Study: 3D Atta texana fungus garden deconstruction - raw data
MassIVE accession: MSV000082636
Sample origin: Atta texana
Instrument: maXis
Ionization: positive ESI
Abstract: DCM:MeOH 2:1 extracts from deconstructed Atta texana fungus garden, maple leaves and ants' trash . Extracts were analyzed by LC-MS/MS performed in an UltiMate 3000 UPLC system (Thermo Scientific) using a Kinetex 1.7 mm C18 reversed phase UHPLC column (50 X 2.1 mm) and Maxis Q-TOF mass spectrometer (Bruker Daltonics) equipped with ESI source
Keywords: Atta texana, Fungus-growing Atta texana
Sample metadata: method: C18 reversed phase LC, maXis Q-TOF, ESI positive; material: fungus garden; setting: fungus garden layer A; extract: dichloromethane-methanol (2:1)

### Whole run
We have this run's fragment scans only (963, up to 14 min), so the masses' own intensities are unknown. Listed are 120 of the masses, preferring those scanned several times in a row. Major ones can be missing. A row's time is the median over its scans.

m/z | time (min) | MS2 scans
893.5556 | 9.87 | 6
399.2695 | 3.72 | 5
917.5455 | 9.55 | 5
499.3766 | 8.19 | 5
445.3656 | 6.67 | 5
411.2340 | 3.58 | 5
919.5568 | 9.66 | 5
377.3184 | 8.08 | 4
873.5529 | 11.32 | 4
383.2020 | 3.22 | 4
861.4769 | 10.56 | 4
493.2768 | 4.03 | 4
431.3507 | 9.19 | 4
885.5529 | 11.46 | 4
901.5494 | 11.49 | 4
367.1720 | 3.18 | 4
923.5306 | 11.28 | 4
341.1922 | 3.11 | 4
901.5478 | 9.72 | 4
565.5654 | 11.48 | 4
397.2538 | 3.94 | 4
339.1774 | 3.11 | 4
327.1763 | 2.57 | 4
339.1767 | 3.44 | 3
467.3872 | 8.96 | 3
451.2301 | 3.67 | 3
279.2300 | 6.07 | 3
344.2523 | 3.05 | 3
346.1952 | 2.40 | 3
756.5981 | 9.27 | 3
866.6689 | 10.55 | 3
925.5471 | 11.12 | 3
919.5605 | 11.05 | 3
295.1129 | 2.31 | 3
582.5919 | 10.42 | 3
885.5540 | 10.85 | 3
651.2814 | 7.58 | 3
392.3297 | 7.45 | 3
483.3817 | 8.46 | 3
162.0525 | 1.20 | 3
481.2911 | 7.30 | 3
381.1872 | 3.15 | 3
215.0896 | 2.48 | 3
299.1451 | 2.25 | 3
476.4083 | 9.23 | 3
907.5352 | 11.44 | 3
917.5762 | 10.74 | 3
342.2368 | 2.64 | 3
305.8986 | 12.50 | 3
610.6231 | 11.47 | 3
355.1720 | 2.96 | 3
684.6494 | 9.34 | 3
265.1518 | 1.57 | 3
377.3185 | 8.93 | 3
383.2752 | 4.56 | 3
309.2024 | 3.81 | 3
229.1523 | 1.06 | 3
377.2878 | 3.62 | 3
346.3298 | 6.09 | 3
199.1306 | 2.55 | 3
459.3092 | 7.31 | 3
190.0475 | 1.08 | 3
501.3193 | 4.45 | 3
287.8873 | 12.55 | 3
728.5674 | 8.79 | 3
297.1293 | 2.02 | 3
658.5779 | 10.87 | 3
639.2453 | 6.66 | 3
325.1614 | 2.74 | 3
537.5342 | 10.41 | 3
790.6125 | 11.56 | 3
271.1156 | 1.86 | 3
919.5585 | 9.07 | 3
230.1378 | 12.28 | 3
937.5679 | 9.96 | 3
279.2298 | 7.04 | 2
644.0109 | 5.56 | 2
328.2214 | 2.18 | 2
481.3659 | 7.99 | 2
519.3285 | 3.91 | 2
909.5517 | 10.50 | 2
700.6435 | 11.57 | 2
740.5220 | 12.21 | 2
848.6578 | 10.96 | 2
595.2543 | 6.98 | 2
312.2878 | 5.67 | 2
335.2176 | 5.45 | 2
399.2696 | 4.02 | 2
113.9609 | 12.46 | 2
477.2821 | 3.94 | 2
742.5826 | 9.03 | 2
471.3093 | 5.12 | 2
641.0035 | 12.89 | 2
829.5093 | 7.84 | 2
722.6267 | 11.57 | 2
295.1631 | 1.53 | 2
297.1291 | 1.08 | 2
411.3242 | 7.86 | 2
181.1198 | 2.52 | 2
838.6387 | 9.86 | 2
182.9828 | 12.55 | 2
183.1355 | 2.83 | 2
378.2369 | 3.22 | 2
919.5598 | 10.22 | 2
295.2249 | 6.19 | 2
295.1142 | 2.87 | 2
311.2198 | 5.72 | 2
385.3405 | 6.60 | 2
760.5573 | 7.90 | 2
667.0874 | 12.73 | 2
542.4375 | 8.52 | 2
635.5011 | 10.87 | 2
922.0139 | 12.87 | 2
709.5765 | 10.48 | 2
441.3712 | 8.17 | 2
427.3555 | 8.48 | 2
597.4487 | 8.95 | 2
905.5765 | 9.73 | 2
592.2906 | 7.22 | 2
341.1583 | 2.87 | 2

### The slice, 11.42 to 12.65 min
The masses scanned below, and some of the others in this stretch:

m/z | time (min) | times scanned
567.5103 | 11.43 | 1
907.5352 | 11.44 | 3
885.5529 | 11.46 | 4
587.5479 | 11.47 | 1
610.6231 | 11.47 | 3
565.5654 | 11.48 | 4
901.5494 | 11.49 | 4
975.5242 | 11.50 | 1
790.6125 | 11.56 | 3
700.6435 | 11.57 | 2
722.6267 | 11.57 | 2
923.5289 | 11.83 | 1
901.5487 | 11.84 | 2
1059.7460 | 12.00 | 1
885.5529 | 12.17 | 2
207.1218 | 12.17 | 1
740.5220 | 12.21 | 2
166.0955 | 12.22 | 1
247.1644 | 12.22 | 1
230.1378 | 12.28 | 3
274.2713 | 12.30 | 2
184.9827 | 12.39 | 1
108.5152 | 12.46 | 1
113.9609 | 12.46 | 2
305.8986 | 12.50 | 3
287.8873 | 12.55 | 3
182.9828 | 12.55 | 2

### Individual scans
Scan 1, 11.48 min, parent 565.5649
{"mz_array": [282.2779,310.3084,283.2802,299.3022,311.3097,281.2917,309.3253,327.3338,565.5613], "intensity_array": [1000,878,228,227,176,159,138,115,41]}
The ion is C36H73N2O2+. A better scan would help confirm this.

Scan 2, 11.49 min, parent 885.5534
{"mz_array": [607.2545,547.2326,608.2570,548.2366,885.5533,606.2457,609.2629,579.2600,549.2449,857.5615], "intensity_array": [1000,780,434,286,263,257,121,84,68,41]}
Fragments: 607.2545 C35H35N4O6+, 579.2600 C34H35N4O5+, 547.2326 C33H31N4O4+. Ion C55H73N4O6+, likely [M+H]+ of C55H72N4O6; structure open. Likely class: Tetrapyrroles and derivatives.

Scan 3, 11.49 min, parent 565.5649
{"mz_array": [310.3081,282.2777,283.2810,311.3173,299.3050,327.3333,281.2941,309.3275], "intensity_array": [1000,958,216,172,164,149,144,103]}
Peaks explained: 299.3050 C18H39N2O+, 282.2777 C18H36NO+. The ion is C36H73N2O2+.

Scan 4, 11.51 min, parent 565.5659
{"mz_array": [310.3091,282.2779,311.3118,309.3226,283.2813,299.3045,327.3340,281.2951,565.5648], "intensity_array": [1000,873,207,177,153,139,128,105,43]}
Fragment formulas: 310.3091 C20H40NO+, 299.3045 C18H39N2O+, 282.2779 C18H36NO+. Likely N-[2-(hexadecanoylamino)ethyl]octadecanamide, CCCCCCCCCCCCCCCCCC(=O)NCCNC(=O)CCCCCCCCCCCCCCC or a close isomer (C36H72N2O2, [M+H]+). Likely class: Fatty Acyls.

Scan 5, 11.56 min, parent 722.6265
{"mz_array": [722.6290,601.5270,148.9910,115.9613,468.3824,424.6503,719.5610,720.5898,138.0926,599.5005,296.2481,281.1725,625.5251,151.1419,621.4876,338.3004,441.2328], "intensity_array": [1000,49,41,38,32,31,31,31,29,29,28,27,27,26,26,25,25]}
The ion is C42H85NNaO6+. Another ion of the same compound would help confirm this.

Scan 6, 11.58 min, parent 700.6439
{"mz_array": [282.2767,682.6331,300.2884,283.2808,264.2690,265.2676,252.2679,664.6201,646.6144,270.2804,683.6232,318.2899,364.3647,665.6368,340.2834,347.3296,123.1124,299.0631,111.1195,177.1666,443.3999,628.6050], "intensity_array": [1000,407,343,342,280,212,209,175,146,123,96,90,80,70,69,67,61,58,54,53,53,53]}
Mass differences fit H2O to 682.6331, 3 H2O to 646.6144. Fragments: 682.6331 C42H84NO5+, 664.6201 C42H82NO4+, 646.6144 C42H80NO3+, 300.2884 C18H38NO2+, 264.2690 C18H34N+, 252.2679 C17H34N+. Ion C42H86NO6+, likely [M+H]+ of C42H85NO6; structure open.

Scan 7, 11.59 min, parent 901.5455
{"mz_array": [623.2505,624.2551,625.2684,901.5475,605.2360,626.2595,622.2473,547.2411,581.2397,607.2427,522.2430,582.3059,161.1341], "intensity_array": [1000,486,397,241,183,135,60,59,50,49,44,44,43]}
Ion C55H73N4O7+, likely [M+H]+ of C55H72N4O7; structure open. A better scan would help confirm this.
Candidates for C55H72N4O7 [M+H]+, with the chance of each:
  C=Cc1c(C)c2cc3nc(c4c5[nH]c(cc6nc(cc1[nH]2)C(C=O)=C6CC)c(C)c5C(=O)C4(O)C(=O)OC)C(CCC(=O)OCC=C(C)CCCC(C)CCCC(C)CCCC(C)C)C3C (37%)
  other (63%)

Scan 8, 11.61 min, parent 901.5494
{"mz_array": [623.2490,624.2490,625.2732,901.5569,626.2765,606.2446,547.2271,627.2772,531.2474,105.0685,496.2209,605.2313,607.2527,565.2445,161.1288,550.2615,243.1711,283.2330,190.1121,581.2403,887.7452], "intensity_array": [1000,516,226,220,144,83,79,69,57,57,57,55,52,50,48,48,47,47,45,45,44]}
Tentative composition C55H73N4O7+. A better scan would help confirm this.
Candidates for C55H72N4O7 [M+H]+, with the chance of each:
  C=Cc1c(C)c2cc3nc(c4c5[nH]c(cc6nc(cc1[nH]2)C(C=O)=C6CC)c(C)c5C(=O)C4(O)C(=O)OC)C(CCC(=O)OCC=C(C)CCCC(C)CCCC(C)CCCC(C)C)C3C (33%)
  other (67%)

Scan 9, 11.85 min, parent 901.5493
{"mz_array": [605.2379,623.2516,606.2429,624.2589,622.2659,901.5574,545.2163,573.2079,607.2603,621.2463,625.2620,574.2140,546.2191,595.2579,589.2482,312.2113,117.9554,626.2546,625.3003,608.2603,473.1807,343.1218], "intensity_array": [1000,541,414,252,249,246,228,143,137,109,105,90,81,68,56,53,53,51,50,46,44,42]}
Assigned ions: 623.2516 C35H35N4O7+, 605.2379 C35H33N4O6+, 545.2163 C33H29N4O4+. Ion C55H73N4O7+, likely [M+H]+ of C55H72N4O7; structure open. Likely class: Tetrapyrroles and derivatives.
Candidates for C55H72N4O7 [M+H]+, with the chance of each:
  C=Cc1c(C)c2cc3nc(c4c5[nH]c(cc6nc(cc1[nH]2)C(C=O)=C6CC)c(C)c5C(=O)C4(O)C(=O)OC)C(CCC(=O)OCC=C(C)CCCC(C)CCCC(C)CCCC(C)C)C3C (31%)
  other (69%)

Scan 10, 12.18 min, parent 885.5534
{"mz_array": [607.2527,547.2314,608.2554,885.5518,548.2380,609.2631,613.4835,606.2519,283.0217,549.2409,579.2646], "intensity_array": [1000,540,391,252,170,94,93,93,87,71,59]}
Assigned product ions: 607.2527 C35H35N4O6+, 547.2314 C33H31N4O4+. Ion C55H73N4O6+, likely [M+H]+ of C55H72N4O6; structure open.

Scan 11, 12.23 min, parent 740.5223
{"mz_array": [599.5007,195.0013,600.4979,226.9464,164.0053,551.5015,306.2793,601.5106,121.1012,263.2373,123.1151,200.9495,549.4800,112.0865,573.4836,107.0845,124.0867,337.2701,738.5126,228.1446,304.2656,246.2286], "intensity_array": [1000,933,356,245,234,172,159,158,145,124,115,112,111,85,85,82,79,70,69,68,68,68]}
Fragment formulas: 600.4979 C38H66NO4+, 599.5007 C39H67O4+, 551.5015 C35H67O4+, 306.2793 C20H36NO+, 263.2373 C18H31O+, 121.1012 C9H13+. PE 36:4, C41H74NO8P, [M+H]+; phosphatidylethanolamine by its class-specific fragments.

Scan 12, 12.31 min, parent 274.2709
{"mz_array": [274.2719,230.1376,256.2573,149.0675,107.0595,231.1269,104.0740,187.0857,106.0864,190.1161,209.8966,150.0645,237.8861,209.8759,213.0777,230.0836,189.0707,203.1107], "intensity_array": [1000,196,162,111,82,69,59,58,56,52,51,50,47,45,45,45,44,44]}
No formula scored well. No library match.

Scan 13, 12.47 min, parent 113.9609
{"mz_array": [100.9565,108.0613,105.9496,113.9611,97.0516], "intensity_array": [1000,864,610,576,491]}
Reads as inorganic or metal-containing ion. A better scan would help confirm this.

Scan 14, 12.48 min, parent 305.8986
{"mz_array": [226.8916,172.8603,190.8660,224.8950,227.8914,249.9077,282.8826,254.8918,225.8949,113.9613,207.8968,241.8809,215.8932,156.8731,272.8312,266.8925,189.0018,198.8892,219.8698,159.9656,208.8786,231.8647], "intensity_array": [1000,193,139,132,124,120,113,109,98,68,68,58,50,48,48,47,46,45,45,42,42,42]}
Reads as inorganic or metal-containing ion.

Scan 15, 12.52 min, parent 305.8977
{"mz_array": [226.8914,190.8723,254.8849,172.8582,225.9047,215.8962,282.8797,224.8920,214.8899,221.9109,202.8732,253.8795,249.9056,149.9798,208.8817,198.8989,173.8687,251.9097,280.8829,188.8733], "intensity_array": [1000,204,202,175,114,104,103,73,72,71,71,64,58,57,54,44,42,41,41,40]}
Reads as inorganic or metal-containing ion.

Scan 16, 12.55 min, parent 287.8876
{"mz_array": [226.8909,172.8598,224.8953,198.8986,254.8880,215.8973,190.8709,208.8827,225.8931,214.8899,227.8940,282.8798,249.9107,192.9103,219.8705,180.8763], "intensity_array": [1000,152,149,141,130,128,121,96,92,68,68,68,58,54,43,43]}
Reads as inorganic or metal-containing ion.

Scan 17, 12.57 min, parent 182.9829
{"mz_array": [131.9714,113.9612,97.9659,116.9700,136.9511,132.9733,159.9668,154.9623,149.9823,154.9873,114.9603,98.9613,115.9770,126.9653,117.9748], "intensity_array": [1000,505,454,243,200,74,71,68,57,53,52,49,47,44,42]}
Reads as inorganic or metal-containing ion.

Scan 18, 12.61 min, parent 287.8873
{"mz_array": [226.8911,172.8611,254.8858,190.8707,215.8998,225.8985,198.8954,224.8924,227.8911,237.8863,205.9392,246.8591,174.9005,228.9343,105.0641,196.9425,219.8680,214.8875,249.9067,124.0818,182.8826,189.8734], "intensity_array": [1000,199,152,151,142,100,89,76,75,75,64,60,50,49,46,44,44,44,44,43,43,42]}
Reads as inorganic or metal-containing ion. A better scan would help confirm this.

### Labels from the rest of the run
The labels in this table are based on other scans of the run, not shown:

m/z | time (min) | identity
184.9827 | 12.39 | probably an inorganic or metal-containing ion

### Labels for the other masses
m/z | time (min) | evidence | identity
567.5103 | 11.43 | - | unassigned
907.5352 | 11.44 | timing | probably [M+Na]+ of the molecule that gives 885.5529 (C55H72N4O6)
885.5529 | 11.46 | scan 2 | probably C55H72N4O6 [M+H]+
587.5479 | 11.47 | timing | probably [M+Na]+ of the molecule that gives 565.5654 (likely N-[2-(hexadecanoylamino)ethyl]octadecanamide or an isomer), usually a lab contaminant
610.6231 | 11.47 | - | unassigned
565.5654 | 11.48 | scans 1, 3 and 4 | likely N-[2-(hexadecanoylamino)ethyl]octadecanamide or an isomer, C36H72N2O2 [M+H]+, usually a lab contaminant
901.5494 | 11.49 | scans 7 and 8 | probably C55H72N4O7 [M+H]+
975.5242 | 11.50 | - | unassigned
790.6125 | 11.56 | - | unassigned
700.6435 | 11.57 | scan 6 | probably C42H85NO6 [M+H]+
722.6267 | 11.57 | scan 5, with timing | probably [M+Na]+ of the molecule that gives 700.6435 (C42H85NO6)
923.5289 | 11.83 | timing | probably [M+Na]+ of the molecule that gives 901.5487 (C55H72N4O7)
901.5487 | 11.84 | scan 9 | probably C55H72N4O7 [M+H]+
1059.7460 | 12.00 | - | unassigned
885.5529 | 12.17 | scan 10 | probably C55H72N4O6 [M+H]+
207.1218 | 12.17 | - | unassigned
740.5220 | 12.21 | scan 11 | PE 36:4, C41H74NO8P [M+H]+
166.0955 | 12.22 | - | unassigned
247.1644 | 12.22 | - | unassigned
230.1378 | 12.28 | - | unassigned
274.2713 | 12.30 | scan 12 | unassigned
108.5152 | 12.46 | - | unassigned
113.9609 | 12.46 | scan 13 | probably an inorganic or metal-containing ion
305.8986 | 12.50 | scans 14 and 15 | probably an inorganic or metal-containing ion
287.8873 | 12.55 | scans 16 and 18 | probably an inorganic or metal-containing ion
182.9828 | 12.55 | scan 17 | probably an inorganic or metal-containing ion

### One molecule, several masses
- At 11.46 min, 2 masses probably come from one molecule, C55H72N4O6: 885.5529 [M+H]+ and 907.5352 [M+Na]+.
- At 11.48 min, 2 masses probably come from one molecule, likely N-[2-(hexadecanoylamino)ethyl]octadecanamide or an isomer (C36H72N2O2), usually a lab contaminant: 565.5654 [M+H]+ and 587.5479 [M+Na]+.
- At 11.57 min, 2 masses probably come from one molecule, C42H85NO6: 700.6435 [M+H]+ and 722.6267 [M+Na]+.
- At 11.84 min, 2 masses probably come from one molecule, C55H72N4O7: 901.5487 [M+H]+ and 923.5289 [M+Na]+.